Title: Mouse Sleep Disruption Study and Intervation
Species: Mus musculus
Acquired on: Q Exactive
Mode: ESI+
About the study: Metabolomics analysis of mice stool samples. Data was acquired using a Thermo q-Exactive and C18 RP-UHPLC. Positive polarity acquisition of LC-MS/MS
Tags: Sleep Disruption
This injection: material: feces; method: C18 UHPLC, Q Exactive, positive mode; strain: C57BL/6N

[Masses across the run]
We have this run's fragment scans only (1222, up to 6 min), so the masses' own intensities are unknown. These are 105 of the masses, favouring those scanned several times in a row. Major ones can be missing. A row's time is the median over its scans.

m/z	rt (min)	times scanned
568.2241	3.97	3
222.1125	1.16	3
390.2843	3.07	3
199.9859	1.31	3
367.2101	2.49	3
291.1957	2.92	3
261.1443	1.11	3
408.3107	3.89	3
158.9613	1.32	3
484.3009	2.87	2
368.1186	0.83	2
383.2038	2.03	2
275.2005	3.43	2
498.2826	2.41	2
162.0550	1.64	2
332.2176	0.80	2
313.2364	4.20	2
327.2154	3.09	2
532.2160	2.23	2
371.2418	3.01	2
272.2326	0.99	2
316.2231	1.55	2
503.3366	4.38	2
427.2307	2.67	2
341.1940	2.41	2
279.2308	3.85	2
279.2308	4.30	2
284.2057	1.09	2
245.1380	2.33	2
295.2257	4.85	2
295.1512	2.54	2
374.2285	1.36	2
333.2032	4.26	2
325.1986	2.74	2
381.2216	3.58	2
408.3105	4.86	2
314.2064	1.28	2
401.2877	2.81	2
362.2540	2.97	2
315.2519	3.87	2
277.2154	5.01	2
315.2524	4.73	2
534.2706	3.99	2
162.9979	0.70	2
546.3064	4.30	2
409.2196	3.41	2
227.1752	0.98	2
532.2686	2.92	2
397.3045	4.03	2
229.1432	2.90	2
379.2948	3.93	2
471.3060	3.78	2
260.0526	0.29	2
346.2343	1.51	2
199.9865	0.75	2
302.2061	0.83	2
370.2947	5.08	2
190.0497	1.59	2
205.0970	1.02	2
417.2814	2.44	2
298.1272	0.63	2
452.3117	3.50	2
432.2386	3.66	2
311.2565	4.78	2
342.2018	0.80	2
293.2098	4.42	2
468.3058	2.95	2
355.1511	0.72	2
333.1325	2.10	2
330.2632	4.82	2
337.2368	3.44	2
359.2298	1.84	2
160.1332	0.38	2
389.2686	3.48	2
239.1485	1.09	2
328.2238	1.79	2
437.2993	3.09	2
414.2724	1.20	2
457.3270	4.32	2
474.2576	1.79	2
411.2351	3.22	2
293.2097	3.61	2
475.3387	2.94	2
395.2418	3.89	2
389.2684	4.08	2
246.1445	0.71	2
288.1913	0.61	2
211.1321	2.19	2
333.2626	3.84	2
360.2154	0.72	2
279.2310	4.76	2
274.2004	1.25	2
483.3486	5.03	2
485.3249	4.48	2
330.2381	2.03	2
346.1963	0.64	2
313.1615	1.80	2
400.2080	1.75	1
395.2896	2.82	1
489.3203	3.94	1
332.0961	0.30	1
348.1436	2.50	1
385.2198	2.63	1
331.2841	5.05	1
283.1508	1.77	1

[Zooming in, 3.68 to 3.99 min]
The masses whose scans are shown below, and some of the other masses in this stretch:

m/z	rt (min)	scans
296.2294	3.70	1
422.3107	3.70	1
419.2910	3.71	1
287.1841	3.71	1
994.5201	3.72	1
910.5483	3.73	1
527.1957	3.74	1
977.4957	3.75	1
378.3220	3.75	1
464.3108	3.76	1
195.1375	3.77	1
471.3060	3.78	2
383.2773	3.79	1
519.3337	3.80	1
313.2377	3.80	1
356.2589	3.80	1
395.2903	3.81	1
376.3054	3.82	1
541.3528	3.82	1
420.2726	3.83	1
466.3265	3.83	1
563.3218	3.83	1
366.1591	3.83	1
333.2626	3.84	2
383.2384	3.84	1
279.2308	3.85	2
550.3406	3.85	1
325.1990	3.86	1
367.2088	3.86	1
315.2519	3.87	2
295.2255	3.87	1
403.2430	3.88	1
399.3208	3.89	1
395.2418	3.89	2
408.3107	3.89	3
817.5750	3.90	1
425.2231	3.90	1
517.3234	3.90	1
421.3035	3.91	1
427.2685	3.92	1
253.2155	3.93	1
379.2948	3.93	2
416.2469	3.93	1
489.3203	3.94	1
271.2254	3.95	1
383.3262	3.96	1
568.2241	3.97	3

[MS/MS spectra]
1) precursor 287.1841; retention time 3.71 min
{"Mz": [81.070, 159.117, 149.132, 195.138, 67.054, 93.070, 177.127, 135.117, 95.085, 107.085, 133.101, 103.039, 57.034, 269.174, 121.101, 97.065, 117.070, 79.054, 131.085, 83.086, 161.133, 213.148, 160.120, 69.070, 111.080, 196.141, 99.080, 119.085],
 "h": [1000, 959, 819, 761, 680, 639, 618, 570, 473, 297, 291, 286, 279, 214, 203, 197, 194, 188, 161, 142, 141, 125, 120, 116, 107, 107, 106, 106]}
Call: The ion is C15H27O5+. Confidence 0.97.
Assigned peaks:
  269.174 = C15H25O4+ (H2O lost)
  213.148 = C12H21O3+ (C3H6O2 lost)
  195.138 = C12H19O2+ (C3H8O3 lost)
  177.127 = C12H17O+
  161.133 = C12H17+
  159.117 = C12H15+
  149.132 = C11H17+
  135.117 = C10H15+
  133.101 = C10H13+
  131.085 = C10H11+
  121.101 = C9H13+
  119.085 = C9H11+
  117.070 = C9H9+
  111.080 = C7H11O+
  107.085 = C8H11+
  103.039 = C4H7O3+
  99.080 = C6H11O+
  97.065 = C6H9O+
  95.085 = C7H11+
  93.070 = C7H9+
  83.086 = C6H11+
  81.070 = C6H9+
  79.054 = C6H7+
  69.070 = C5H9+
  67.054 = C5H7+
  57.034 = C3H5O+

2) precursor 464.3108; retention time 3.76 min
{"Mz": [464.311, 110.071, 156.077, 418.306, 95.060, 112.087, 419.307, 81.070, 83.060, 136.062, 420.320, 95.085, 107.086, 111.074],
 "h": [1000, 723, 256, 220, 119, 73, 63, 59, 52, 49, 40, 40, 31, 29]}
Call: The ion is C25H42N3O5+. Confidence 0.98. Likely class: Carboxylic acids and derivatives.
Assigned peaks:
  464.311 = precursor
  420.320 = C24H42N3O3+ (CO2 lost)
  418.306 = C24H40N3O3+ (CH2O2 lost)
  156.077 = C6H10N3O2+
  112.087 = C5H10N3+
  110.071 = C5H8N3+
  107.086 = C8H11+
  95.085 = C7H11+
  95.060 = C5H7N2+
  83.060 = C4H7N2+
  81.070 = C6H9+

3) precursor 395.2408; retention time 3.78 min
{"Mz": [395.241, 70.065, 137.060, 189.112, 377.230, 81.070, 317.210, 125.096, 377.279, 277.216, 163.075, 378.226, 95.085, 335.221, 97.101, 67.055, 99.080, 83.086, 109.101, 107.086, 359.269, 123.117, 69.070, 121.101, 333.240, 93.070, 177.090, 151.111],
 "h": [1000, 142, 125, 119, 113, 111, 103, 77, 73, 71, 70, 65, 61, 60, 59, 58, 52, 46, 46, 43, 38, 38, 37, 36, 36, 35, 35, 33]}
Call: Neutral losses: H2O to 377.230, C2H4O2 to 335.221. By mass alone: 123.117 C9H15+, 121.101 C9H13+, 109.101 C8H13+, 107.086 C8H11+, 97.101 C7H13+, 95.085 C7H11+, 93.070 C7H9+, 83.086 C6H11+, 81.070 C6H9+, 70.065 C4H8N+, 69.070 C5H9+, 67.055 C5H7+.

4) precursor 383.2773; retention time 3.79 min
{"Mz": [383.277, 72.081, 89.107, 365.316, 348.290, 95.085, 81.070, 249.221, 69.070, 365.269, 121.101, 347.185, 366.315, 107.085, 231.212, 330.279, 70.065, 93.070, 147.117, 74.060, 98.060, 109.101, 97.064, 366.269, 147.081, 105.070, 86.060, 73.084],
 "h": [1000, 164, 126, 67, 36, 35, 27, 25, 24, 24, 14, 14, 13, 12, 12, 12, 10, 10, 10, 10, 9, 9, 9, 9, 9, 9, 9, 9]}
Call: Ion formula probably C20H40NaO5+. This ion alone may not settle the call.

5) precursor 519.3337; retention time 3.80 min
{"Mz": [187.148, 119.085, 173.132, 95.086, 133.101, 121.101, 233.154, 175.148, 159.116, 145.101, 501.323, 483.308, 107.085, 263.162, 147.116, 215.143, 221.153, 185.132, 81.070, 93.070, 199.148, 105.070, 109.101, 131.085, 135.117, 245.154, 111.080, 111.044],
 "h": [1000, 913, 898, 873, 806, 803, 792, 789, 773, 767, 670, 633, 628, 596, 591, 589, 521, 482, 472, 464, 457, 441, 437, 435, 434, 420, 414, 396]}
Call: Ion formula probably C30H47O7+. Confidence 0.88.
Assigned peaks:
  501.323 = C30H45O6+ (H2O lost)
  483.308 = C30H43O5+ (2 H2O lost)
  245.154 = C16H21O2+
  233.154 = C15H21O2+
  221.153 = C14H21O2+
  215.143 = C15H19O+
  199.148 = C15H19+
  187.148 = C14H19+
  185.132 = C14H17+
  175.148 = C13H19+
  173.132 = C13H17+
  159.116 = C12H15+
  147.116 = C11H15+
  145.101 = C11H13+
  135.117 = C10H15+
  133.101 = C10H13+
  131.085 = C10H11+
  121.101 = C9H13+
  119.085 = C9H11+
  111.080 = C7H11O+
  111.044 = C6H7O2+
  109.101 = C8H13+
  107.085 = C8H11+
  105.070 = C8H9+
  95.086 = C7H11+
  93.070 = C7H9+
  81.070 = C6H9+

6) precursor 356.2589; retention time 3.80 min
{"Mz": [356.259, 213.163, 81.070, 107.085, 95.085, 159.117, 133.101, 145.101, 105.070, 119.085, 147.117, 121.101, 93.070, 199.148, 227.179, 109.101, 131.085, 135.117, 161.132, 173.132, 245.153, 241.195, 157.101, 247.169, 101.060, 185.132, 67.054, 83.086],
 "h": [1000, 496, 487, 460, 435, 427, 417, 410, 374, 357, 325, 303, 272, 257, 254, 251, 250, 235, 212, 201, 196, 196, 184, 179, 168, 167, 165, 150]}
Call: Level 4: C23H33NO2 | [M+H]+.
Assigned peaks:
  356.259 = precursor
  247.169 = C16H23O2+
  245.153 = C16H21O2+
  241.195 = C18H25+
  227.179 = C17H23+
  213.163 = C16H21+
  199.148 = C15H19+
  185.132 = C14H17+
  173.132 = C13H17+
  161.132 = C12H17+
  159.117 = C12H15+
  157.101 = C12H13+
  147.117 = C11H15+
  145.101 = C11H13+
  135.117 = C10H15+
  133.101 = C10H13+
  131.085 = C10H11+
  121.101 = C9H13+
  119.085 = C9H11+
  109.101 = C8H13+
  107.085 = C8H11+
  105.070 = C8H9+
  101.060 = C5H9O2+
  95.085 = C7H11+
  93.070 = C7H9+
  83.086 = C6H11+
  81.070 = C6H9+
  67.054 = C5H7+

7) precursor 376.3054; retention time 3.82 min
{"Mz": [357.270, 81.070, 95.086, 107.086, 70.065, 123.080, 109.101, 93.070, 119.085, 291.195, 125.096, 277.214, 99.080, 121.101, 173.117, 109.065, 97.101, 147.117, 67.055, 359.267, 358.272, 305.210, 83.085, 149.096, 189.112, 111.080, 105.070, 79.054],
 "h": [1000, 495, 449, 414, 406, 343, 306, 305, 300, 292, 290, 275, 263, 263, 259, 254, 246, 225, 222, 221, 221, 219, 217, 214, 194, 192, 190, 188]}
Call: Ion formula probably C20H42NO5+. A better scan would help confirm this. Confidence 0.90.
Assigned peaks:
  277.214 = C18H29O2+
  189.112 = C9H17O4+
  173.117 = C9H17O3+
  149.096 = C10H13O+
  147.117 = C11H15+
  125.096 = C8H13O+
  123.080 = C8H11O+
  121.101 = C9H13+
  119.085 = C9H11+
  111.080 = C7H11O+
  109.101 = C8H13+
  109.065 = C7H9O+
  107.086 = C8H11+
  105.070 = C8H9+
  99.080 = C6H11O+
  97.101 = C7H13+
  95.086 = C7H11+
  93.070 = C7H9+
  83.085 = C6H11+
  81.070 = C6H9+
  79.054 = C6H7+
  67.055 = C5H7+

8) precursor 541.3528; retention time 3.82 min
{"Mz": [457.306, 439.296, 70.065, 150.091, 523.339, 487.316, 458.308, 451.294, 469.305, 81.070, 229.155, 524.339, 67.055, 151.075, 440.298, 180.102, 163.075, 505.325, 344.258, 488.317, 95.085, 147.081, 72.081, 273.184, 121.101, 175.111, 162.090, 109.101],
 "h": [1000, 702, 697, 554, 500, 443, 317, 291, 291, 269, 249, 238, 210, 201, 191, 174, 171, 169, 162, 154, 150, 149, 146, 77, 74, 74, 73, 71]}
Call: By mass alone: 121.101 C9H13+, 109.101 C8H13+, 95.085 C7H11+, 81.070 C6H9+, 72.081 C4H10N+, 70.065 C4H8N+, 67.055 C5H7+. Tentative formulas, best first: C25H53N2O8S+ 0.10.

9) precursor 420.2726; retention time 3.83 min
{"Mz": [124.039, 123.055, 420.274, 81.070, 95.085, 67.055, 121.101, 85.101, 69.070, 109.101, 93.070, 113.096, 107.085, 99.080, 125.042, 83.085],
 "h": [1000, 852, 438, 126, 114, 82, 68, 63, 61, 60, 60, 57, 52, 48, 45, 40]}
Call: Ion formula probably C24H38NO5+. A better scan would help confirm this. Confidence 0.87.
Assigned peaks:
  420.274 = precursor
  121.101 = C9H13+
  113.096 = C7H13O+
  109.101 = C8H13+
  107.085 = C8H11+
  99.080 = C6H11O+
  95.085 = C7H11+
  93.070 = C7H9+
  85.101 = C6H13+
  83.085 = C6H11+
  81.070 = C6H9+
  69.070 = C5H9+
  67.055 = C5H7+

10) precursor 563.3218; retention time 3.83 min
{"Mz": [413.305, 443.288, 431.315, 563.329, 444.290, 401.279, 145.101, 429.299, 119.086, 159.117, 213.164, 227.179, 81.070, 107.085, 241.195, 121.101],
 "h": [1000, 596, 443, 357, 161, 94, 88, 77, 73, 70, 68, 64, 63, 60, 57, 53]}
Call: By mass alone: 159.117 C12H15+, 145.101 C11H13+, 121.101 C9H13+, 119.086 C9H11+, 107.085 C8H11+, 81.070 C6H9+.

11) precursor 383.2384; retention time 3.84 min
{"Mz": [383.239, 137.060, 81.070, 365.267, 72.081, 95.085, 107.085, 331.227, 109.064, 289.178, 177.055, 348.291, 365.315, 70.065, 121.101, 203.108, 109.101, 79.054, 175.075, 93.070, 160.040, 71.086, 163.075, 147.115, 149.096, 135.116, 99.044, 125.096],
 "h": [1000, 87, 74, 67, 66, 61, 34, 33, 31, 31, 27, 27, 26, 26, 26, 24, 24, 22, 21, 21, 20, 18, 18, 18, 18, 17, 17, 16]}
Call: By mass alone: 121.101 C9H13+, 109.101 C8H13+, 107.085 C8H11+, 95.085 C7H11+, 93.070 C7H9+, 81.070 C6H9+, 79.054 C6H7+, 72.081 C4H10N+, 71.086 C5H11+, 70.065 C4H8N+.

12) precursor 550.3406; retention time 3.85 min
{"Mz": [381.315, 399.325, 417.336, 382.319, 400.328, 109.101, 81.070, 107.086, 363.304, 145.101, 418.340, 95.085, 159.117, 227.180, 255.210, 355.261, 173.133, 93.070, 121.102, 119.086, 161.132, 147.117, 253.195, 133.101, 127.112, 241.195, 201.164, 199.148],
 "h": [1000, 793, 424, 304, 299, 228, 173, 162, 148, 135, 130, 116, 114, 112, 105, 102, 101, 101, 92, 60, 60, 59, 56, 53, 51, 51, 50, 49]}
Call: Likely formula C27H48O8S ([M+NH4]+, ion C27H52NO8S+).

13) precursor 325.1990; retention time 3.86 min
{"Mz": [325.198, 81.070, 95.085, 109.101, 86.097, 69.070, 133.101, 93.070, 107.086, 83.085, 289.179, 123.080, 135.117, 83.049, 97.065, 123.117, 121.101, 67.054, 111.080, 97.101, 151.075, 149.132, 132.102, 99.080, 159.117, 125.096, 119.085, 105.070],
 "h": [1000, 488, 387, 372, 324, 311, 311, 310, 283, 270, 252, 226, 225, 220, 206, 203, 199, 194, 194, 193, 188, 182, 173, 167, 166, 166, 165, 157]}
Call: Neutral losses: 2 H2O to 289.179. By mass alone: 159.117 C12H15+, 149.132 C11H17+, 135.117 C10H15+, 133.101 C10H13+, 123.117 C9H15+, 121.101 C9H13+, 119.085 C9H11+, 109.101 C8H13+, 107.086 C8H11+, 105.070 C8H9+, 97.101 C7H13+, 95.085 C7H11+, 93.070 C7H9+, 86.097 C5H12N+, 83.085 C6H11+, 81.070 C6H9+, 69.070 C5H9+, 67.054 C5H7+.

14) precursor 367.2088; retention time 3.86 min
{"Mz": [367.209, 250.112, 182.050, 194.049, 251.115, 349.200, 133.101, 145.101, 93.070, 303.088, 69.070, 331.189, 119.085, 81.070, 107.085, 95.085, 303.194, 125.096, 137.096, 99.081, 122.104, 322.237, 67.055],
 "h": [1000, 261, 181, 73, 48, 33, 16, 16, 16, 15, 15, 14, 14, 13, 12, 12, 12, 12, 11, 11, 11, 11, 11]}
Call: Ion formula probably C20H31O6+. The call may need more than this one scan.

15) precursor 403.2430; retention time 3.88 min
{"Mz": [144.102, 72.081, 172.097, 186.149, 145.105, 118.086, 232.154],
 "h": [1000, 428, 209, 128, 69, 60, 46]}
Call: Ion formula probably C19H35N2O7+. Confidence 0.60.
Assigned peaks:
  232.154 = C11H22NO4+
  186.149 = C10H20NO2+
  172.097 = C8H14NO3+
  144.102 = C7H14NO2+
  118.086 = C5H12NO2+
  72.081 = C4H10N+

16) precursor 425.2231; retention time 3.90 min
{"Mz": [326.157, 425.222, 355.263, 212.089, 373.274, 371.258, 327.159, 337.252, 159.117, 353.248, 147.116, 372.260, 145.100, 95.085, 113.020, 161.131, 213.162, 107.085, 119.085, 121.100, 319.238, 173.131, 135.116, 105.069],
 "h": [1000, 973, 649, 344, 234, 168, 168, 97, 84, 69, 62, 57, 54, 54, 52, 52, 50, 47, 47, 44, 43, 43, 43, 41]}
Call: By mass alone: 159.117 C12H15+, 147.116 C11H15+, 95.085 C7H11+.

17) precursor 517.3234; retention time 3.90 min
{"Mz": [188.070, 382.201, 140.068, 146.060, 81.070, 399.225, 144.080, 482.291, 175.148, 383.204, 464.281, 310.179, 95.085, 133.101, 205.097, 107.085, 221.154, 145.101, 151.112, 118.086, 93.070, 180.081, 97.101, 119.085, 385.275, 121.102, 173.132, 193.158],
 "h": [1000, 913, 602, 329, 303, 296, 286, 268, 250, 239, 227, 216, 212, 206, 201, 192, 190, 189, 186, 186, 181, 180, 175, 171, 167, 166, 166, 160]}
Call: By mass alone: 173.132 C13H17+, 145.101 C11H13+, 144.080 C10H10N+, 133.101 C10H13+, 121.102 C9H13+, 119.085 C9H11+, 118.086 C5H12NO2+, 107.085 C8H11+, 97.101 C7H13+, 95.085 C7H11+, 93.070 C7H9+, 81.070 C6H9+.

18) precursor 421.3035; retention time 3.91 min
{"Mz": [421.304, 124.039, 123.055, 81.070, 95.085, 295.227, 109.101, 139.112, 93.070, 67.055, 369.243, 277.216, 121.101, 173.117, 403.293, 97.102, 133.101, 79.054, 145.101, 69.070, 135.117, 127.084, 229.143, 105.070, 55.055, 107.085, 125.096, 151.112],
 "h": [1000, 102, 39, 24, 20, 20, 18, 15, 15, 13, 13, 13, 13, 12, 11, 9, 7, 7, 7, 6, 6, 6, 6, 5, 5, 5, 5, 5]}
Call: Likely formula C22H42N2O4 ([M+Na]+, ion C22H42N2NaO4+). This ion alone may not settle the call. Confidence 0.86.
Assigned peaks:
  421.304 = precursor
  403.293 = C22H40N2NaO3+ (H2O lost)
  295.227 = C18H31O3+
  277.216 = C18H29O2+
  229.143 = C12H21O4+
  173.117 = C9H17O3+
  151.112 = C10H15O+
  145.101 = C11H13+
  139.112 = C9H15O+
  135.117 = C10H15+
  133.101 = C10H13+
  127.084 = C4H12N2NaO+
  125.096 = C8H13O+
  124.039 = C6H6NO2+
  123.055 = C6H7N2O+
  121.101 = C9H13+
  109.101 = C8H13+
  107.085 = C8H11+
  105.070 = C8H9+
  97.102 = C7H13+
  95.085 = C7H11+
  93.070 = C7H9+
  81.070 = C6H9+
  79.054 = C6H7+
  69.070 = C5H9+
  67.055 = C5H7+
  55.055 = C4H7+

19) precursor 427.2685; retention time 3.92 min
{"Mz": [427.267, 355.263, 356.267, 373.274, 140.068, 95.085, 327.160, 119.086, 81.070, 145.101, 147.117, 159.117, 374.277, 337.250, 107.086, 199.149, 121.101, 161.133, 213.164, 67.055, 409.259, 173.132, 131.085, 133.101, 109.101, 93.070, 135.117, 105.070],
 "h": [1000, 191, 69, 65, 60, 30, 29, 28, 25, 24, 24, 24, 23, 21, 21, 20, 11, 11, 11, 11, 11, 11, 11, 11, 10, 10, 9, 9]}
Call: By mass alone: 173.132 C13H17+, 161.133 C12H17+, 159.117 C12H15+, 147.117 C11H15+, 145.101 C11H13+, 133.101 C10H13+, 131.085 C10H11+, 121.101 C9H13+, 119.086 C9H11+, 109.101 C8H13+, 107.086 C8H11+, 95.085 C7H11+, 93.070 C7H9+, 81.070 C6H9+, 67.055 C5H7+. Tentative formulas, best first: C24H35N4O3+ 0.21.

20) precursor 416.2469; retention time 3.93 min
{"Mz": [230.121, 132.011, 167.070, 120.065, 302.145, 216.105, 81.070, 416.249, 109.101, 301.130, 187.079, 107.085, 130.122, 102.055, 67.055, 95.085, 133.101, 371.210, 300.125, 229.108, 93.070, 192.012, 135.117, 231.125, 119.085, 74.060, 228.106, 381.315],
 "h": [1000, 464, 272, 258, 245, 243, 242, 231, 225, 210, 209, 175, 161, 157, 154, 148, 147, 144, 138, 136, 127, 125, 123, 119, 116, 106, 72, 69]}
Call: Ion formula probably C21H38NO5S+. A better scan would help confirm this. Confidence 0.58.
Assigned peaks:
  416.249 = precursor
  371.210 = C19H33NO4S+•
  300.125 = C14H22NO4S+
  230.121 = C11H20NO2S+
  229.108 = C11H17O5+
  228.106 = C11H18NO2S+
  216.105 = C10H18NO2S+
  192.012 = C9H6NO2S+
  187.079 = C9H15O2S+
  167.070 = C9H11O3+
  135.117 = C10H15+
  133.101 = C10H13+
  132.011 = C4H6NO2S+
  130.122 = C7H16NO+
  120.065 = C4H10NO3+
  119.085 = C9H11+
  109.101 = C8H13+
  107.085 = C8H11+
  102.055 = C4H8NO2+
  95.085 = C7H11+
  93.070 = C7H9+
  81.070 = C6H9+
  74.060 = C3H8NO+
  67.055 = C5H7+

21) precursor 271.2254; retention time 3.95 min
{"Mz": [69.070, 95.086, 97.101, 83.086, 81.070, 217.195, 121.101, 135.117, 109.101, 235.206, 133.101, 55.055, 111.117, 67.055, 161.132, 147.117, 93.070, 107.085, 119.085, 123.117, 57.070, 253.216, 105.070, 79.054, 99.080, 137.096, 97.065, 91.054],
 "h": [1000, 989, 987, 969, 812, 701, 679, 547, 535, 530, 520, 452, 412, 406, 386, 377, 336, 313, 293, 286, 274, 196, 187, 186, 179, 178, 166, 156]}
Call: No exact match. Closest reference: Nephrosteranic acid, CCCCCCCCCCCC1OC(=O)C(C)C1C(=O)O ([M+H]+ 299.2217), shifted by -27.9949 (-CO). (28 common, 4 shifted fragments) Likely C16H30O3, observed as [M+H]+. The scaffold is a hypothesis.
Assigned peaks:
  253.216 = C16H29O2+ (H2O lost)
  235.206 = C16H27O+ (2 H2O lost)
  217.195 = C16H25+ (3 H2O lost)
  147.117 = C11H15+
  137.096 = C9H13O+
  135.117 = C10H15+
  133.101 = C10H13+
  123.117 = C9H15+
  121.101 = C9H13+
  119.085 = C9H11+
  109.101 = C8H13+
  107.085 = C8H11+
  105.070 = C8H9+
  97.101 = C7H13+
  97.065 = C6H9O+
  95.086 = C7H11+
  93.070 = C7H9+
  91.054 = C7H7+
  83.086 = C6H11+
  81.070 = C6H9+
  79.054 = C6H7+
  69.070 = C5H9+
  67.055 = C5H7+
  57.070 = C4H9+
  55.055 = C4H7+

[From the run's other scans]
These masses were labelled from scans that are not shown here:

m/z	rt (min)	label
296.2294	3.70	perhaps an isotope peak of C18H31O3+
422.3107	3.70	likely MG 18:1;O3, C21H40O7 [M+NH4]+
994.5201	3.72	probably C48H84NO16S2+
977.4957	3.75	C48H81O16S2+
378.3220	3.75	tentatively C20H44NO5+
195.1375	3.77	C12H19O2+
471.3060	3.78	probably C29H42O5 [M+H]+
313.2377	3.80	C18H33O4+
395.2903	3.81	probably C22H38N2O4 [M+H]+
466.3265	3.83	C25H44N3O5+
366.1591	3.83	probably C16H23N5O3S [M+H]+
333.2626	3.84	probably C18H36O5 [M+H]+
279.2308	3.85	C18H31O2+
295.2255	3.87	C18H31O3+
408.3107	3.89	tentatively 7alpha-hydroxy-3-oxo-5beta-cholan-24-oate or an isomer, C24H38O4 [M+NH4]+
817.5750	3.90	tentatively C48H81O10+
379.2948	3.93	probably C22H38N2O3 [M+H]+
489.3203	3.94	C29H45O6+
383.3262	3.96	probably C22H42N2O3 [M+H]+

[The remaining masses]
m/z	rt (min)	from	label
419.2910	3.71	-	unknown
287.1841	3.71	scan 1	C15H27O5+
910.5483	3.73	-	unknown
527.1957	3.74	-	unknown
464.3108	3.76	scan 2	C25H42N3O5+
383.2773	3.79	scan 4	tentatively C20H40NaO5+
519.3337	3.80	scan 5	tentatively C30H47O7+
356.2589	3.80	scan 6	probably C23H33NO2 [M+H]+
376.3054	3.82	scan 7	tentatively C20H42NO5+
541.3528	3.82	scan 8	unknown
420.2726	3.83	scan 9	tentatively C24H38NO5+
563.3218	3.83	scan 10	unknown
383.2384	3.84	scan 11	unknown
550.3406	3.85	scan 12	probably C27H48O8S [M+NH4]+
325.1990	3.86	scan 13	unknown
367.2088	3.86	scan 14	tentatively C20H31O6+
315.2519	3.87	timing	probably [M+H-H2O]+ of the molecule that gives 333.2626 (C18H36O5)
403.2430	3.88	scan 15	tentatively C19H35N2O7+
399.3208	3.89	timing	probably [M+H]+ of the molecule that gives 421.3035 (C22H42N2O4)
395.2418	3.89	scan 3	unknown
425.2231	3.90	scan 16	unknown
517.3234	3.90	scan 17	unknown
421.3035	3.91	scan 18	probably C22H42N2O4 [M+Na]+
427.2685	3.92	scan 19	unknown
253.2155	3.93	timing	probably [M+H-H2O]+ of the molecule that gives 271.2254 (C16H30O3)
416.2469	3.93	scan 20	tentatively C21H38NO5S+
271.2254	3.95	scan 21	probably C16H30O3 [M+H]+
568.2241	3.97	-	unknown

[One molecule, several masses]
- At 3.84 min, 2 masses probably come from one molecule, C18H36O5: 333.2626 [M+H]+ and 315.2519 [M+H-H2O]+.
- At 3.91 min, 2 masses probably come from one molecule, C22H42N2O4: 421.3035 [M+Na]+ and 399.3208 [M+H]+.
- At 3.95 min, 2 masses probably come from one molecule, C16H30O3: 271.2254 [M+H]+ and 253.2155 [M+H-H2O]+.